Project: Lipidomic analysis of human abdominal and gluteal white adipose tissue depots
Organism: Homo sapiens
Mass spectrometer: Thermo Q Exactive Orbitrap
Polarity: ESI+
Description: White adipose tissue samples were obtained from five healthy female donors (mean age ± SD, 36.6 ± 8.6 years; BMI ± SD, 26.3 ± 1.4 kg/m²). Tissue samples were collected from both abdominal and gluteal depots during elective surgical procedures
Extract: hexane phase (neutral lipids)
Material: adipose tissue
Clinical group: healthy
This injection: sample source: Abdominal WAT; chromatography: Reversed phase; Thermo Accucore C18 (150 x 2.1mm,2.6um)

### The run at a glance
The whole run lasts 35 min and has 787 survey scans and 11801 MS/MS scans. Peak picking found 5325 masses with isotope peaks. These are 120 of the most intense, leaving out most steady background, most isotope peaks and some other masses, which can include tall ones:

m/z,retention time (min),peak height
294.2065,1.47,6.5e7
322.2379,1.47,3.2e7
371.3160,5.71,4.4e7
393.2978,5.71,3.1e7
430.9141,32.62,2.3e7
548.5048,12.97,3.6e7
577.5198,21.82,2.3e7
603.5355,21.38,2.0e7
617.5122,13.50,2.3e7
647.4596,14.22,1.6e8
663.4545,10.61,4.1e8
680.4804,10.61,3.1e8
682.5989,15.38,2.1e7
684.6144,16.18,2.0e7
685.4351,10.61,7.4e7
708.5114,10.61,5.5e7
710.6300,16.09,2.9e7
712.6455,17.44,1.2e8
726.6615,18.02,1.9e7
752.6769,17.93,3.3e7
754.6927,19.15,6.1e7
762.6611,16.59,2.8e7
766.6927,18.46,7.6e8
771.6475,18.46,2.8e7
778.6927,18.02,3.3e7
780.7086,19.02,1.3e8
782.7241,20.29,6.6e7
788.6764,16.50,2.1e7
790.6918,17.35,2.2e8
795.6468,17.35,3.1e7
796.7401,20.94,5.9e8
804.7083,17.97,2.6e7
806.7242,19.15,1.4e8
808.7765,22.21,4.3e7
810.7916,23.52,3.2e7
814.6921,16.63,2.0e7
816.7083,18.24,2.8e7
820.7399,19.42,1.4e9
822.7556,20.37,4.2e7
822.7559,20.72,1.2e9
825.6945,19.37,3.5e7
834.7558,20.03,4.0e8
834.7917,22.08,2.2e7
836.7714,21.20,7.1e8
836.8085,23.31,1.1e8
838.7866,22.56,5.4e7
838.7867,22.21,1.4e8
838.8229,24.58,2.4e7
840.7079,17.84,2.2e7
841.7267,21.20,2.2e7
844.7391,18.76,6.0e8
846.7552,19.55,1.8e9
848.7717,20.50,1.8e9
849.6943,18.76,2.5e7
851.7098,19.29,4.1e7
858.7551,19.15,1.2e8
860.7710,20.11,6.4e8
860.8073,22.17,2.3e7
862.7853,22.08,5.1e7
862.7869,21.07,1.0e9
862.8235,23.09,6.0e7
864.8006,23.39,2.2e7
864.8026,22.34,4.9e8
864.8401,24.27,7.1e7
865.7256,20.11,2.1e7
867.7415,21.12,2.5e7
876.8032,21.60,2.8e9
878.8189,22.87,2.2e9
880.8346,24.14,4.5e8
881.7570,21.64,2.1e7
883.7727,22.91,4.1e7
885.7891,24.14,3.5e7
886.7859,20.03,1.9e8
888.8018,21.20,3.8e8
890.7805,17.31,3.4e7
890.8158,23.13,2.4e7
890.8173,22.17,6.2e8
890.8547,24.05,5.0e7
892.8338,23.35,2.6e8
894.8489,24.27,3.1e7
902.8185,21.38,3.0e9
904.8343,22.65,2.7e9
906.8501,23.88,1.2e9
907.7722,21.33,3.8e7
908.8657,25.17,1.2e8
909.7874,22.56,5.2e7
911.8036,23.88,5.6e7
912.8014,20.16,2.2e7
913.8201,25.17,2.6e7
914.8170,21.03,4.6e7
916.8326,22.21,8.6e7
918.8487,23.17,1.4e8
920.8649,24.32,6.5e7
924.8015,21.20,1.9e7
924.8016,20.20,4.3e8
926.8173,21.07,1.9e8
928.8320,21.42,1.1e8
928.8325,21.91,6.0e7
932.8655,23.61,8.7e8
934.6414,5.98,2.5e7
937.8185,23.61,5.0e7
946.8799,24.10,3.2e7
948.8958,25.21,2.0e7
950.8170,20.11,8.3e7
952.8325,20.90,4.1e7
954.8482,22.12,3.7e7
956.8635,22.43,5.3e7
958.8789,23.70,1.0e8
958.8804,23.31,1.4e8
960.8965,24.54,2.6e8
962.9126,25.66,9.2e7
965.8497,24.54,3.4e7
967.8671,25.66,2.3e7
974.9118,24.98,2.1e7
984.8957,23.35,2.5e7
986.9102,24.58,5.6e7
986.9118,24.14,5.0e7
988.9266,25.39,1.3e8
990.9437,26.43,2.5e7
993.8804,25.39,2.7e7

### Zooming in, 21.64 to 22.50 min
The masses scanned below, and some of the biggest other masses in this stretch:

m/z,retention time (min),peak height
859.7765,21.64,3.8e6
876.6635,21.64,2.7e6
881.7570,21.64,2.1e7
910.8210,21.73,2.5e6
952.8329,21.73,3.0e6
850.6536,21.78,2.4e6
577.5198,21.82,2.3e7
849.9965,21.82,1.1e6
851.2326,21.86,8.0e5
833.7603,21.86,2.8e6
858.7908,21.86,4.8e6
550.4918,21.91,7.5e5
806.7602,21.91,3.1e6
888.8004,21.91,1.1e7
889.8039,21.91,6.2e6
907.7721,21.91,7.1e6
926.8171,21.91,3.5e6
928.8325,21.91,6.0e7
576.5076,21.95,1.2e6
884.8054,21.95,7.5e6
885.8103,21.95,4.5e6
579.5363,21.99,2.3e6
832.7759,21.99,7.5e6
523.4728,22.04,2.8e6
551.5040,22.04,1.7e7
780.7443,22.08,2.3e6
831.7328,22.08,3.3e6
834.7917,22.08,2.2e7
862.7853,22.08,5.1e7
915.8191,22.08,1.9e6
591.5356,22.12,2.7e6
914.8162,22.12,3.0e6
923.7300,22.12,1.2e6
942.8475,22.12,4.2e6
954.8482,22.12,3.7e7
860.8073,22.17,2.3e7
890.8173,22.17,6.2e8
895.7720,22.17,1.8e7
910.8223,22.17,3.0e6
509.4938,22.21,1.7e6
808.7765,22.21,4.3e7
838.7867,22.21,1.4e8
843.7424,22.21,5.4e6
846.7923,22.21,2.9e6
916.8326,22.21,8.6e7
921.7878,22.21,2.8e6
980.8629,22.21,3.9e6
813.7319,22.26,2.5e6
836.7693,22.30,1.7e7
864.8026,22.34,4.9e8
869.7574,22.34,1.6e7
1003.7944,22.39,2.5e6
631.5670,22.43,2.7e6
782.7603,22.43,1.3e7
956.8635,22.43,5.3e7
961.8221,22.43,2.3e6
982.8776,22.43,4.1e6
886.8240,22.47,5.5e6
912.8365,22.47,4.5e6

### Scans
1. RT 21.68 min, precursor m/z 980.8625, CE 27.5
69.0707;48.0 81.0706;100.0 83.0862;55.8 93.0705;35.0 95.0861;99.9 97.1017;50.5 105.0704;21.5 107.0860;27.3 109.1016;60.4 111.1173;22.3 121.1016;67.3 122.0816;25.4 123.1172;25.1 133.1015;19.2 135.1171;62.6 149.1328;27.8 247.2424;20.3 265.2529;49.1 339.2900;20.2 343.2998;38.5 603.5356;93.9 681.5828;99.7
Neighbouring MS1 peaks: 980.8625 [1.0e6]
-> Ion formula C63H114NO6+; adduct and structure open. (p = 1.00).
Fragment ions: 69.0707 C5H9+ | 81.0706 C6H9+ | 83.0862 C6H11+ | 93.0705 C7H9+ | 95.0861 C7H11+ | 97.1017 C7H13+ | 105.0704 C8H9+ | 107.0860 C8H11+ | 109.1016 C8H13+ | 111.1173 C8H15+ | 133.1015 C10H13+ | 149.1328 C11H17+ | 247.2424 C18H31+ | 265.2529 C18H33O+ | 339.2900 C21H39O3+ | 603.5356 C39H71O4+ | 681.5828 C45H77O4+

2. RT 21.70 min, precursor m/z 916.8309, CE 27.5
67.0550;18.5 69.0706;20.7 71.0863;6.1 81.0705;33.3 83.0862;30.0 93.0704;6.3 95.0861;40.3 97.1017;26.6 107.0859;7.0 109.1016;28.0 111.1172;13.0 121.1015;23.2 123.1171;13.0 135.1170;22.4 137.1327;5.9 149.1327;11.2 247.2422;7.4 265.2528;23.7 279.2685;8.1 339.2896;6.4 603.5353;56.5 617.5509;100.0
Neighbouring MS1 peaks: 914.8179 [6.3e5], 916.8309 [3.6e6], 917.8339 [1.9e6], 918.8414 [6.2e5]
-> Lipid: TG 55:3 (C58H106O6, [M+NH4]+). Only the total of carbons and double bonds is known.
Fragment ions: 67.0550 C5H7+ | 69.0706 C5H9+ | 71.0863 C5H11+ | 81.0705 C6H9+ | 83.0862 C6H11+ | 93.0704 C7H9+ | 95.0861 C7H11+ | 97.1017 C7H13+ | 107.0859 C8H11+ | 109.1016 C8H13+ | 111.1172 C8H15+ | 137.1327 C10H17+ | 149.1327 C11H17+ | 247.2422 C18H31+ | 279.2685 C19H35O+ | 603.5353 C39H71O4+ | 617.5509 C40H73O4+

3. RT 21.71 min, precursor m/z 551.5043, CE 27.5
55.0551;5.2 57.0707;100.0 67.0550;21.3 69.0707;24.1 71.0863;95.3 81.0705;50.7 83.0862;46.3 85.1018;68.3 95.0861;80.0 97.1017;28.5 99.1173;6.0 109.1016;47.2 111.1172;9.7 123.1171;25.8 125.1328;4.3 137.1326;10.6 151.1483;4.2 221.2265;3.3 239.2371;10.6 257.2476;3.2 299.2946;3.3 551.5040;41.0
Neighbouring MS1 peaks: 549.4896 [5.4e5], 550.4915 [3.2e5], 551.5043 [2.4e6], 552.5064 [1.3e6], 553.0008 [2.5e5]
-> Ion formula C35H67O4+; adduct and structure open. (p = 1.00).
Fragment ions: 55.0551 C4H7+ | 57.0707 C4H9+ | 67.0550 C5H7+ | 69.0707 C5H9+ | 71.0863 C5H11+ | 81.0705 C6H9+ | 83.0862 C6H11+ | 85.1018 C6H13+ | 95.0861 C7H11+ | 97.1017 C7H13+ | 99.1173 C7H15+ | 109.1016 C8H13+ | 111.1172 C8H15+ | 125.1328 C9H17+ | 137.1326 C10H17+ | 151.1483 C11H19+ | 239.2371 C16H31O+ | 551.5040 precursor

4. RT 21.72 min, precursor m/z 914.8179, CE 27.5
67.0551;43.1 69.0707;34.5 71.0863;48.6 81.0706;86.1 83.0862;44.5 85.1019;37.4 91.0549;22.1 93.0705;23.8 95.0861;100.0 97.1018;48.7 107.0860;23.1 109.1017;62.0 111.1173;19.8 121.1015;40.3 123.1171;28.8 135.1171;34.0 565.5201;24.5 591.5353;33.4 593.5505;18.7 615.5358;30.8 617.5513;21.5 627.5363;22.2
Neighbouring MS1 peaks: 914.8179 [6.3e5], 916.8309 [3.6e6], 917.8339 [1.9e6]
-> Lipid: TG 55:4 (C58H104O6, [M+NH4]+). Sum composition; the individual chains are not resolved.
Fragment ions: 67.0551 C5H7+ | 69.0707 C5H9+ | 71.0863 C5H11+ | 81.0706 C6H9+ | 83.0862 C6H11+ | 85.1019 C6H13+ | 91.0549 C7H7+ | 93.0705 C7H9+ | 95.0861 C7H11+ | 97.1018 C7H13+ | 107.0860 C8H11+ | 109.1017 C8H13+ | 111.1173 C8H15+ | 565.5201 C36H69O4+ | 591.5353 C38H71O4+ | 615.5358 C40H71O4+ | 617.5513 C40H73O4+ | 627.5363 C41H71O4+

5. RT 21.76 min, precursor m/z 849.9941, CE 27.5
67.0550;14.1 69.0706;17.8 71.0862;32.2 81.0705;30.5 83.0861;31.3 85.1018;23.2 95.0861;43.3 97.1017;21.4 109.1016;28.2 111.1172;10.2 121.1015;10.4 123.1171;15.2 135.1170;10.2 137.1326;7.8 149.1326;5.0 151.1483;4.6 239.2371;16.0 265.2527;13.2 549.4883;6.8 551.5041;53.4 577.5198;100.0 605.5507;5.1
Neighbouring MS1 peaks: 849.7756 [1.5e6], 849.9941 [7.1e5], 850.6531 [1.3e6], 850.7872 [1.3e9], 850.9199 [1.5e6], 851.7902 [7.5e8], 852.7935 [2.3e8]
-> By mass alone: 137.1326 C10H17+, 111.1172 C8H15+, 109.1016 C8H13+, 97.1017 C7H13+, 95.0861 C7H11+, 85.1018 C6H13+, 83.0861 C6H11+, 81.0705 C6H9+, 71.0862 C5H11+, 69.0706 C5H9+, 67.0550 C5H7+. The spectrum may be mixed.

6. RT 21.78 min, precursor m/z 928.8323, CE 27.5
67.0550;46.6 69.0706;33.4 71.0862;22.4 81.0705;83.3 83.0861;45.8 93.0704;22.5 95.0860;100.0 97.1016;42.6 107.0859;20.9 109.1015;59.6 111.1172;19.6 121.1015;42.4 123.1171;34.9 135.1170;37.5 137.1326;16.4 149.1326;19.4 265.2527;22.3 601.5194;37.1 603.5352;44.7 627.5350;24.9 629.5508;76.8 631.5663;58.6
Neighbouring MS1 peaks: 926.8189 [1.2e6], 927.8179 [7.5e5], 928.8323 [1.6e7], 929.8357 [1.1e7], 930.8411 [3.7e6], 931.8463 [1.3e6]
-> Level 3: TG 56:4 | C59H106O6 | [M+NH4]+. Only the total of carbons and double bonds is known.
Fragment ions: 67.0550 C5H7+ | 69.0706 C5H9+ | 71.0862 C5H11+ | 81.0705 C6H9+ | 83.0861 C6H11+ | 93.0704 C7H9+ | 95.0860 C7H11+ | 97.1016 C7H13+ | 107.0859 C8H11+ | 109.1015 C8H13+ | 111.1172 C8H15+ | 137.1326 C10H17+ | 149.1326 C11H17+

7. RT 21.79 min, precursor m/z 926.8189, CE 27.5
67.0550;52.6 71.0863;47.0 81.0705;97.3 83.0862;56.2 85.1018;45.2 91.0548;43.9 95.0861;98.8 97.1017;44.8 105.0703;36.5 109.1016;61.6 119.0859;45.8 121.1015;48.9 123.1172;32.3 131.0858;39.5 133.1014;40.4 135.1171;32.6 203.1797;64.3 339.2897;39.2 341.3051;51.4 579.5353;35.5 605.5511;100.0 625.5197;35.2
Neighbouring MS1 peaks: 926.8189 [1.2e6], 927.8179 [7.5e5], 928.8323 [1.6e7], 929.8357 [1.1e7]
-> Ion formula C59H108NO6+; adduct and structure open. (p = 1.00).
Fragment ions: 67.0550 C5H7+ | 71.0863 C5H11+ | 81.0705 C6H9+ | 83.0862 C6H11+ | 85.1018 C6H13+ | 91.0548 C7H7+ | 95.0861 C7H11+ | 97.1017 C7H13+ | 105.0703 C8H9+ | 109.1016 C8H13+ | 119.0859 C9H11+ | 131.0858 C10H11+ | 133.1014 C10H13+ | 203.1797 C15H23+ | 579.5353 C37H71O4+ | 605.5511 C39H73O4+ | 625.5197 C41H69O4+

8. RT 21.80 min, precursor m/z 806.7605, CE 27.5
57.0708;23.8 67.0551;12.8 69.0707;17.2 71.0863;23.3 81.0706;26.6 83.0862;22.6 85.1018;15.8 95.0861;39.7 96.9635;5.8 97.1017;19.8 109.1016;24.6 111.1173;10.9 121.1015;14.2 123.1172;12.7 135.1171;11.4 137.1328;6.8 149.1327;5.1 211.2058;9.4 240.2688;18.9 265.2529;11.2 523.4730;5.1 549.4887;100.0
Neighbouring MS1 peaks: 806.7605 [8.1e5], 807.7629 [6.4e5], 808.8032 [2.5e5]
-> Ion C51H100NO5+, likely [M+NH4]+ of C51H96O5; structure open. (p = 0.99). Class: Glycerolipids.
Fragment ions: 57.0708 C4H9+ | 67.0551 C5H7+ | 69.0707 C5H9+ | 71.0863 C5H11+ | 81.0706 C6H9+ | 83.0862 C6H11+ | 85.1018 C6H13+ | 95.0861 C7H11+ | 97.1017 C7H13+ | 109.1016 C8H13+ | 111.1173 C8H15+ | 137.1328 C10H17+ | 149.1327 C11H17+ | 211.2058 C14H27O+ | 240.2688 C16H34N+ | 265.2529 C18H33O+ | 523.4730 C33H63O4+ | 549.4887 C35H65O4+

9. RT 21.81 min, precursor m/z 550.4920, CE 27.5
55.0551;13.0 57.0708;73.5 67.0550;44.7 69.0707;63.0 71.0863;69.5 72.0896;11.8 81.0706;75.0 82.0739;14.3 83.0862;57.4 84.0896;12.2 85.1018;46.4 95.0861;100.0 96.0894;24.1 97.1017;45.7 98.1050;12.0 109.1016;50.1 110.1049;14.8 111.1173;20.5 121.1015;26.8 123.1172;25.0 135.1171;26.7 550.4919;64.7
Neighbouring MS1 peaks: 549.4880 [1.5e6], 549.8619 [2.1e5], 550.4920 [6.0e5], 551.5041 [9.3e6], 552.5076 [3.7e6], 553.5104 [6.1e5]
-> Ion formula probably C35H65O4+.

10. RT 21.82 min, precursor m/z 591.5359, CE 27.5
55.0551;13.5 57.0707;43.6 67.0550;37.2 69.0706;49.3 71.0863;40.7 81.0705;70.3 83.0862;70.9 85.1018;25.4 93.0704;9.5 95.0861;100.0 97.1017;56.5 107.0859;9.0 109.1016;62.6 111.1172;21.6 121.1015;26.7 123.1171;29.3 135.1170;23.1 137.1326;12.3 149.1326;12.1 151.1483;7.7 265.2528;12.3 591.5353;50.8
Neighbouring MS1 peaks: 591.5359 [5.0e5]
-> Comes out with scan 4, which has this ion among its fragments, so it may be a piece formed before the scan. Without that clue: Ion formula C38H71O4+; adduct and structure open. (p = 1.00).
Fragment ions: 55.0551 C4H7+ | 57.0707 C4H9+ | 67.0550 C5H7+ | 69.0706 C5H9+ | 71.0863 C5H11+ | 81.0705 C6H9+ | 83.0862 C6H11+ | 85.1018 C6H13+ | 93.0704 C7H9+ | 95.0861 C7H11+ | 97.1017 C7H13+ | 107.0859 C8H11+ | 109.1016 C8H13+ | 111.1172 C8H15+ | 137.1326 C10H17+ | 149.1326 C11H17+ | 151.1483 C11H19+ | 265.2528 C18H33O+ | 591.5353 precursor

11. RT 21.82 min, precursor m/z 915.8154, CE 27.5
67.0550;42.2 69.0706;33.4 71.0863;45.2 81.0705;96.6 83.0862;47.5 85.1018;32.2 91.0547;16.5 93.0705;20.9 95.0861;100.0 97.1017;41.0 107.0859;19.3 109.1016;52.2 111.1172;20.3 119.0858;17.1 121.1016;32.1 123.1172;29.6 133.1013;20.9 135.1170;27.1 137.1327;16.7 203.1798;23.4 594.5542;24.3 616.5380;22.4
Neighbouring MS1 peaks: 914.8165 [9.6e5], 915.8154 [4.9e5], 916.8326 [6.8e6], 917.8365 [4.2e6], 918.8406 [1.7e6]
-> Ion formula C57H107N2O6+; adduct and structure open. This ion alone may not settle the call. (p = 0.92).
Fragment ions: 67.0550 C5H7+ | 69.0706 C5H9+ | 71.0863 C5H11+ | 81.0705 C6H9+ | 83.0862 C6H11+ | 85.1018 C6H13+ | 91.0547 C7H7+ | 93.0705 C7H9+ | 95.0861 C7H11+ | 97.1017 C7H13+ | 107.0859 C8H11+ | 109.1016 C8H13+ | 111.1172 C8H15+ | 119.0858 C9H11+ | 133.1013 C10H13+ | 137.1327 C10H17+ | 203.1798 C15H23+

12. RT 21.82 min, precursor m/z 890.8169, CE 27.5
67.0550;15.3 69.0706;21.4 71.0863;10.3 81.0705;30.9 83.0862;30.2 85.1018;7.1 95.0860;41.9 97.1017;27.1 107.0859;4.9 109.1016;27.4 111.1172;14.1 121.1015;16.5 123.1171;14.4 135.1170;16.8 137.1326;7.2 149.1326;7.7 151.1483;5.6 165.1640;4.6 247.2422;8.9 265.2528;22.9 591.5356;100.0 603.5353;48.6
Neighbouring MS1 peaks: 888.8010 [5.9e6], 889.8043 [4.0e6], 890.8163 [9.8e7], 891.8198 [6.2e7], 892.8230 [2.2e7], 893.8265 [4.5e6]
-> [M+NH4]+ of TG 53:2, C56H104O6 (rule-based lipid annotation). Sum composition; the individual chains are not resolved.
Fragment ions: 67.0550 C5H7+ | 69.0706 C5H9+ | 71.0863 C5H11+ | 81.0705 C6H9+ | 83.0862 C6H11+ | 85.1018 C6H13+ | 95.0860 C7H11+ | 97.1017 C7H13+ | 107.0859 C8H11+ | 109.1016 C8H13+ | 111.1172 C8H15+ | 137.1326 C10H17+ | 149.1326 C11H17+ | 151.1483 C11H19+ | 165.1640 C12H21+ | 591.5356 C38H71O4+ | 603.5353 C39H71O4+

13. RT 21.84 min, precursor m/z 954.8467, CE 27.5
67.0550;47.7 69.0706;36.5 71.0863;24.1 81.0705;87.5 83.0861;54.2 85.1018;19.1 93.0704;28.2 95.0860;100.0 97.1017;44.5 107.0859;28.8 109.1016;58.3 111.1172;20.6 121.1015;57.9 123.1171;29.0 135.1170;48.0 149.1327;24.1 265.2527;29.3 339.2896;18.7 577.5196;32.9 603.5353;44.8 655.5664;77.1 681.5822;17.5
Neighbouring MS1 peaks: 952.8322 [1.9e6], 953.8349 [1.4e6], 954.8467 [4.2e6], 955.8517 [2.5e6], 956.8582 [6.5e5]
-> triacylglycerol; TG 58:5; C61H108O6; [M+NH4]+.
Fragment ions: 67.0550 C5H7+ | 69.0706 C5H9+ | 71.0863 C5H11+ | 81.0705 C6H9+ | 83.0861 C6H11+ | 85.1018 C6H13+ | 93.0704 C7H9+ | 95.0860 C7H11+ | 97.1017 C7H13+ | 107.0859 C8H11+ | 109.1016 C8H13+ | 111.1172 C8H15+ | 149.1327 C11H17+ | 577.5196 C37H69O4+ | 603.5353 C39H71O4+

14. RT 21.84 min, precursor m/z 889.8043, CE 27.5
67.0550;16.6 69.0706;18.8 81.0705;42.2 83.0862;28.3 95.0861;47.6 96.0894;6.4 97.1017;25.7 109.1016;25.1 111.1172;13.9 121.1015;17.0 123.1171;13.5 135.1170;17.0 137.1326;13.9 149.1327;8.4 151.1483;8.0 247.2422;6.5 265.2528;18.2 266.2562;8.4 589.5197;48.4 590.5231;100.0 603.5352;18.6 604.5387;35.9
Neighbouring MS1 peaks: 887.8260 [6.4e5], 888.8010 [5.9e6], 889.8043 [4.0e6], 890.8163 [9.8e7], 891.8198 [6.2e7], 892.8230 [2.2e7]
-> Ion formula C56H106NO6+; adduct and structure open. What was isolated is the M+1 isotope of that ion. (p = 0.98)

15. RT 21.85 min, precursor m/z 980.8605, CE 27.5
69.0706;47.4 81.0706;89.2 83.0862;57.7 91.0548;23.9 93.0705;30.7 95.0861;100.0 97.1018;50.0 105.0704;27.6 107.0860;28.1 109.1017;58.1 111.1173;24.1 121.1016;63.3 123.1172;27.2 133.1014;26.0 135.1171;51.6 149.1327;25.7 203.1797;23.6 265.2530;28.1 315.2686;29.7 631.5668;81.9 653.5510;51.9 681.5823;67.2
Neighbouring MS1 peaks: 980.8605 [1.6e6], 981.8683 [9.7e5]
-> Lipid: TG 60:6 (C63H110O6, [M+NH4]+).
Fragment ions: 69.0706 C5H9+ | 81.0706 C6H9+ | 83.0862 C6H11+ | 91.0548 C7H7+ | 93.0705 C7H9+ | 95.0861 C7H11+ | 97.1018 C7H13+ | 105.0704 C8H9+ | 107.0860 C8H11+ | 109.1017 C8H13+ | 111.1173 C8H15+ | 133.1014 C10H13+ | 149.1327 C11H17+ | 203.1797 C15H23+ | 265.2530 C18H33O+ | 315.2686 C22H35O+ | 631.5668 C41H75O4+ | 653.5510 C43H73O4+ | 681.5823 C45H77O4+

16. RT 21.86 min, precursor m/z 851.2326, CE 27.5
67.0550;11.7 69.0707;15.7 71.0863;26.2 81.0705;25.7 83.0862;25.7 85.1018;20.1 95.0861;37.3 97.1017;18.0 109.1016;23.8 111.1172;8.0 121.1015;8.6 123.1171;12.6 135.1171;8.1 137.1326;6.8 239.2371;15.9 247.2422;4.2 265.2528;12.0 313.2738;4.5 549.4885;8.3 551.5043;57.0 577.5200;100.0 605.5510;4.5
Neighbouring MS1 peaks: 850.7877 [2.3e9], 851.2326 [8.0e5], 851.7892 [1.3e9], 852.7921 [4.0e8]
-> By mass alone: 137.1326 C10H17+, 111.1172 C8H15+, 109.1016 C8H13+, 97.1017 C7H13+, 95.0861 C7H11+, 85.1018 C6H13+, 83.0862 C6H11+, 81.0705 C6H9+, 71.0863 C5H11+, 69.0707 C5H9+, 67.0550 C5H7+. The spectrum may be mixed.

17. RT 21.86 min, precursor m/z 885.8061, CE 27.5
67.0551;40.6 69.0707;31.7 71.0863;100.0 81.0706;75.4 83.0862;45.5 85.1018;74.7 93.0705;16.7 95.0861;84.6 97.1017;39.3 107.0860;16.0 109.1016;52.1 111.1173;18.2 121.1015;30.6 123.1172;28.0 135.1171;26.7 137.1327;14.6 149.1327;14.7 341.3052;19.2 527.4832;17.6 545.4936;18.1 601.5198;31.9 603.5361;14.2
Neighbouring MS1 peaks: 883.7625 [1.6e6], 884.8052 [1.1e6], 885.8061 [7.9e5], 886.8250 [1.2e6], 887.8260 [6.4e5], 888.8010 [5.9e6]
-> By mass alone: 149.1327 C11H17+, 137.1327 C10H17+, 111.1173 C8H15+, 109.1016 C8H13+, 107.0860 C8H11+, 97.1017 C7H13+, 95.0861 C7H11+, 93.0705 C7H9+, 85.1018 C6H13+, 83.0862 C6H11+, 81.0706 C6H9+, 71.0863 C5H11+, 69.0707 C5H9+, 67.0551 C5H7+.

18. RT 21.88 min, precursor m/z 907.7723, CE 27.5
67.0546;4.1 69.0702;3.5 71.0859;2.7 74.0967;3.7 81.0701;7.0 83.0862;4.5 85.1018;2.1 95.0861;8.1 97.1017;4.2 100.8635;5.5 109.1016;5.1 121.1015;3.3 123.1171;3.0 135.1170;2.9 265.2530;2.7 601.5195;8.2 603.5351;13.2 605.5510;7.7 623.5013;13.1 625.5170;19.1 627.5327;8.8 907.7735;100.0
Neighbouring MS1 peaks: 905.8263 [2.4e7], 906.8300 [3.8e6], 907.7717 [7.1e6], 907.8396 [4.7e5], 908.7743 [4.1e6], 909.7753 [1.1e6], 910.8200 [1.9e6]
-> Ion formula probably C57H104NaO6+. (p = 0.89).
Fragment ions: 67.0546 C5H7+ | 69.0702 C5H9+ | 71.0859 C5H11+ | 81.0701 C6H9+ | 83.0862 C6H11+ | 85.1018 C6H13+ | 95.0861 C7H11+ | 97.1017 C7H13+ | 109.1016 C8H13+ | 265.2530 C18H33O+ | 601.5195 C37H70NaO4+ | 603.5351 C37H72NaO4+ | 907.7735 precursor

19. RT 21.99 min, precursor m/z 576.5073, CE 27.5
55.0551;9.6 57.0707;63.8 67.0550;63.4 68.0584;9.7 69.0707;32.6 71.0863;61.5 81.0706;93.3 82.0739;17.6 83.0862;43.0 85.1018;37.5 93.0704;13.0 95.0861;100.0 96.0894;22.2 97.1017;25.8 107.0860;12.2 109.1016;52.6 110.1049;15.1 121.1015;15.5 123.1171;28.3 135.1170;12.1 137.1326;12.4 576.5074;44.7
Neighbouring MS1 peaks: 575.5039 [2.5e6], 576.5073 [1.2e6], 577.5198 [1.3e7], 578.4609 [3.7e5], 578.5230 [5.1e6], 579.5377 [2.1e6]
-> By mass alone: 137.1326 C10H17+, 109.1016 C8H13+, 107.0860 C8H11+, 97.1017 C7H13+, 95.0861 C7H11+, 93.0704 C7H9+, 85.1018 C6H13+, 83.0862 C6H11+, 81.0706 C6H9+, 71.0863 C5H11+, 69.0707 C5H9+, 67.0550 C5H7+, 57.0707 C4H9+, 55.0551 C4H7+.

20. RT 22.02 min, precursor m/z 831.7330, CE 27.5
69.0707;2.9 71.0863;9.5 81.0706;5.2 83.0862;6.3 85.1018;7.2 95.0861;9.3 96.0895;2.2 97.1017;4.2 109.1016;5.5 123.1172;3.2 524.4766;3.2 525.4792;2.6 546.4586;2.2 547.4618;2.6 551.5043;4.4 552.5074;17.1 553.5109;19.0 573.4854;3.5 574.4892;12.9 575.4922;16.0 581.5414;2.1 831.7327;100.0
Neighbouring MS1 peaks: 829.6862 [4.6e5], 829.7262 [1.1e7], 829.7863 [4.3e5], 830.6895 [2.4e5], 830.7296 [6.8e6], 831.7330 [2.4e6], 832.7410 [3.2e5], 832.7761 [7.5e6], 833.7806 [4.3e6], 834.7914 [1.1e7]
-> By mass alone: 109.1016 C8H13+, 97.1017 C7H13+, 95.0861 C7H11+, 85.1018 C6H13+, 83.0862 C6H11+, 81.0706 C6H9+, 71.0863 C5H11+, 69.0707 C5H9+.

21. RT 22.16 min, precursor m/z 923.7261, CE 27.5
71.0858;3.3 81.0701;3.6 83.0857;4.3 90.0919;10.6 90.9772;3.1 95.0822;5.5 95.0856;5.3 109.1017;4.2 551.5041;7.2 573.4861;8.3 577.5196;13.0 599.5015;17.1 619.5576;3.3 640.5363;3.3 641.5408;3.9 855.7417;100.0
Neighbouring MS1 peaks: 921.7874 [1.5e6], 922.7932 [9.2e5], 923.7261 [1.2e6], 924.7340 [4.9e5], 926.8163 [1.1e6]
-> By mass alone: 95.0856 C7H11+, 90.0919 C4H12NO+.

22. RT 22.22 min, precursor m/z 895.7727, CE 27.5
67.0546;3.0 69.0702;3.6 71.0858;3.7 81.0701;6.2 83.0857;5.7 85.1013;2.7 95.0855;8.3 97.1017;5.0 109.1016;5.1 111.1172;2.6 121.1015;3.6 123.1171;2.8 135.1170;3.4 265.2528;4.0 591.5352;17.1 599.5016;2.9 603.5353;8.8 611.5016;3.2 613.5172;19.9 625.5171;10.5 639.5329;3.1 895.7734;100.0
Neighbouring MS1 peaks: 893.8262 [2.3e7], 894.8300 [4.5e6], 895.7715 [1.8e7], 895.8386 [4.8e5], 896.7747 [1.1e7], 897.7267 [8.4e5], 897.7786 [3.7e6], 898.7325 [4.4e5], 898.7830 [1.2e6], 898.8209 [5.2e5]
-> This mass peaks at the same time as that of scan 12, and the two masses fit one molecule, C56H104O6, as [M+NH4]+ there and [M+Na]+ here. That would make the ion C56H104NaO6+.
Fragment ions: 67.0546 C5H7+ | 69.0702 C5H9+ | 71.0858 C5H11+ | 81.0701 C6H9+ | 83.0857 C6H11+ | 85.1013 C6H13+ | 95.0855 C7H11+ | 97.1017 C7H13+ | 109.1016 C8H13+ | 111.1172 C8H15+ | 591.5352 C36H72NaO4+ | 599.5016 C37H68NaO4+ | 611.5016 C38H68NaO4+ | 639.5329 C40H72NaO4+ | 895.7734 precursor

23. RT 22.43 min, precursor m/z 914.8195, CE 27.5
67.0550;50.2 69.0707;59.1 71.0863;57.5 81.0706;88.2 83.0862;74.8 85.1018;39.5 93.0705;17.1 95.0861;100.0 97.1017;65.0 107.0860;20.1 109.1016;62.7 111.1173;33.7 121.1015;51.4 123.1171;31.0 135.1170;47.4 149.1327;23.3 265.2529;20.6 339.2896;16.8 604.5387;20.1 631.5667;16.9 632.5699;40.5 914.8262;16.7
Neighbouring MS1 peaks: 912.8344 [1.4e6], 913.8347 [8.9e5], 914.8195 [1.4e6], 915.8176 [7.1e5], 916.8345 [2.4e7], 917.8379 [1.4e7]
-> Ion formula probably C58H108NO6+.
Fragment ions: 67.0550 C5H7+ | 69.0707 C5H9+ | 71.0863 C5H11+ | 81.0706 C6H9+ | 83.0862 C6H11+ | 85.1018 C6H13+ | 93.0705 C7H9+ | 95.0861 C7H11+ | 97.1017 C7H13+ | 107.0860 C8H11+ | 109.1016 C8H13+ | 111.1173 C8H15+ | 149.1327 C11H17+ | 265.2529 C18H33O+ | 631.5667 C41H75O4+ | 914.8262 precursor

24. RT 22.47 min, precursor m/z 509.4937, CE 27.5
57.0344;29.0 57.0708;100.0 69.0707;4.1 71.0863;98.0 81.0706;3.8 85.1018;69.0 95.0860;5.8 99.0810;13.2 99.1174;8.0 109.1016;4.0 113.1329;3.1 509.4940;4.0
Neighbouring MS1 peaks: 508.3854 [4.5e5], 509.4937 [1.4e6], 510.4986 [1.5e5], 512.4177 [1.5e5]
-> Ion formula probably C33H65O3+. (p = 0.80).
Fragment ions: 57.0344 C3H5O+ | 57.0708 C4H9+ | 69.0707 C5H9+ | 71.0863 C5H11+ | 85.1018 C6H13+ | 95.0860 C7H11+ | 99.0810 C6H11O+ | 99.1174 C7H15+ | 509.4940 precursor

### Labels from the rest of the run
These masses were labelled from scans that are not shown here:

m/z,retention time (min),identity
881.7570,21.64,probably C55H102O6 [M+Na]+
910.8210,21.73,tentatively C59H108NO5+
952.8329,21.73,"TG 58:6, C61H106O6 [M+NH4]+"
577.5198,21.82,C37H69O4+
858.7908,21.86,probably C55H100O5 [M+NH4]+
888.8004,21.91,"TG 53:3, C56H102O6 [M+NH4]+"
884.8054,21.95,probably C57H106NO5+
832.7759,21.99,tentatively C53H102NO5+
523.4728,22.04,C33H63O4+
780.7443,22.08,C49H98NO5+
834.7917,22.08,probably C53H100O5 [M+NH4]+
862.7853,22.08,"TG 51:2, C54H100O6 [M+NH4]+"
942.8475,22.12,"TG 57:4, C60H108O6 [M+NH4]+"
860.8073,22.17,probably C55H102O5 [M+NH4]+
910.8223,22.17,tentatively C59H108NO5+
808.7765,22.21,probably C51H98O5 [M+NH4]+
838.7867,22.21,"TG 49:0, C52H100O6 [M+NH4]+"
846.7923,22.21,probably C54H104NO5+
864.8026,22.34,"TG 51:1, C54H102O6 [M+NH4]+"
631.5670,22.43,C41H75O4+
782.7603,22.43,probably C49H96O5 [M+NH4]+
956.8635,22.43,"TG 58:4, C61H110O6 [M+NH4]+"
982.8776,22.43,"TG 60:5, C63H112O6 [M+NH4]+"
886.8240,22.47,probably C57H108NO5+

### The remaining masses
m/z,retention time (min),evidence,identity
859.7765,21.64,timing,probably [M+H]+ of the molecule that gives 881.7570 (C55H102O6)
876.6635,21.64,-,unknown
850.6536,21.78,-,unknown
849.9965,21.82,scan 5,unknown
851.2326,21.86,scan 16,unknown
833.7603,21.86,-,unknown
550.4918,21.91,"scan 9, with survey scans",probably an isotope peak of 549.4883
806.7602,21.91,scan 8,probably C51H96O5 [M+NH4]+
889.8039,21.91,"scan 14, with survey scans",probably an isotope peak of 888.8004
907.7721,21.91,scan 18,tentatively C57H104NaO6+
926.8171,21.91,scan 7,C59H108NO6+
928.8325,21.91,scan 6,"TG 56:4, C59H106O6 [M+NH4]+"
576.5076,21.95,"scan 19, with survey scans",probably an isotope peak of 575.5040
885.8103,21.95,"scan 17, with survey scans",probably an isotope peak of 884.8054
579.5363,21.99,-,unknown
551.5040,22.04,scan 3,C35H67O4+
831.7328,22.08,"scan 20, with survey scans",probably an isotope peak of 829.7261
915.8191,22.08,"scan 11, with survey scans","probably an isotope peak of 914.8162, and not the ion that its scan alone suggests"
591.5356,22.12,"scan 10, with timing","C38H71O4+, probably an in-source fragment of the molecule that gives 890.8173 (TG 53:2)"
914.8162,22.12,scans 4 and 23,"TG 55:4, C58H104O6 [M+NH4]+"
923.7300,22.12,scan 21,unknown
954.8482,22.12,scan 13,"TG 58:5, C61H108O6 [M+NH4]+"
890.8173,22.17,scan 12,"TG 53:2, C56H104O6 [M+NH4]+"
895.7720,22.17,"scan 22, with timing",probably [M+Na]+ of the molecule that gives 890.8173 (TG 53:2)
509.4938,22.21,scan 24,tentatively C33H65O3+
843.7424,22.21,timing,probably [M+Na]+ of the molecule that gives 838.7867 (TG 49:0)
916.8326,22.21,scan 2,"TG 55:3, C58H106O6 [M+NH4]+"
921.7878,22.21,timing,probably [M+Na]+ of the molecule that gives 916.8326 (TG 55:3)
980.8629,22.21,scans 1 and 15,"TG 60:6, C63H110O6 [M+NH4]+"
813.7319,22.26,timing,probably [M+Na]+ of the molecule that gives 808.7765 (C51H98O5)
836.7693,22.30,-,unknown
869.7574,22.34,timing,probably [M+Na]+ of the molecule that gives 864.8026 (TG 51:1)
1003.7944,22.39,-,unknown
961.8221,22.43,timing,probably [M+Na]+ of the molecule that gives 956.8635 (TG 58:4)
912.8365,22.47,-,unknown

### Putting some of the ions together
- At 21.64 min, 2 masses probably come from one molecule, C55H102O6: 881.7570 [M+Na]+ and 859.7765 [M+H]+.
- At 22.17 min, 3 masses probably come from one molecule, TG 53:2 (C56H104O6): 890.8173 [M+NH4]+, 895.7720 [M+Na]+ and 591.5356 fragment.
- At 22.21 min, 2 masses probably come from one molecule, TG 55:3 (C58H106O6): 916.8326 [M+NH4]+ and 921.7878 [M+Na]+.
- At 22.21 min, 2 masses probably come from one molecule, TG 49:0 (C52H100O6): 838.7867 [M+NH4]+ and 843.7424 [M+Na]+.
- At 22.21 min, 2 masses probably come from one molecule, C51H98O5: 808.7765 [M+NH4]+ and 813.7319 [M+Na]+.
- At 22.34 min, 2 masses probably come from one molecule, TG 51:1 (C54H102O6): 864.8026 [M+NH4]+ and 869.7574 [M+Na]+.
- At 22.43 min, 2 masses probably come from one molecule, TG 58:4 (C61H110O6): 956.8635 [M+NH4]+ and 961.8221 [M+Na]+.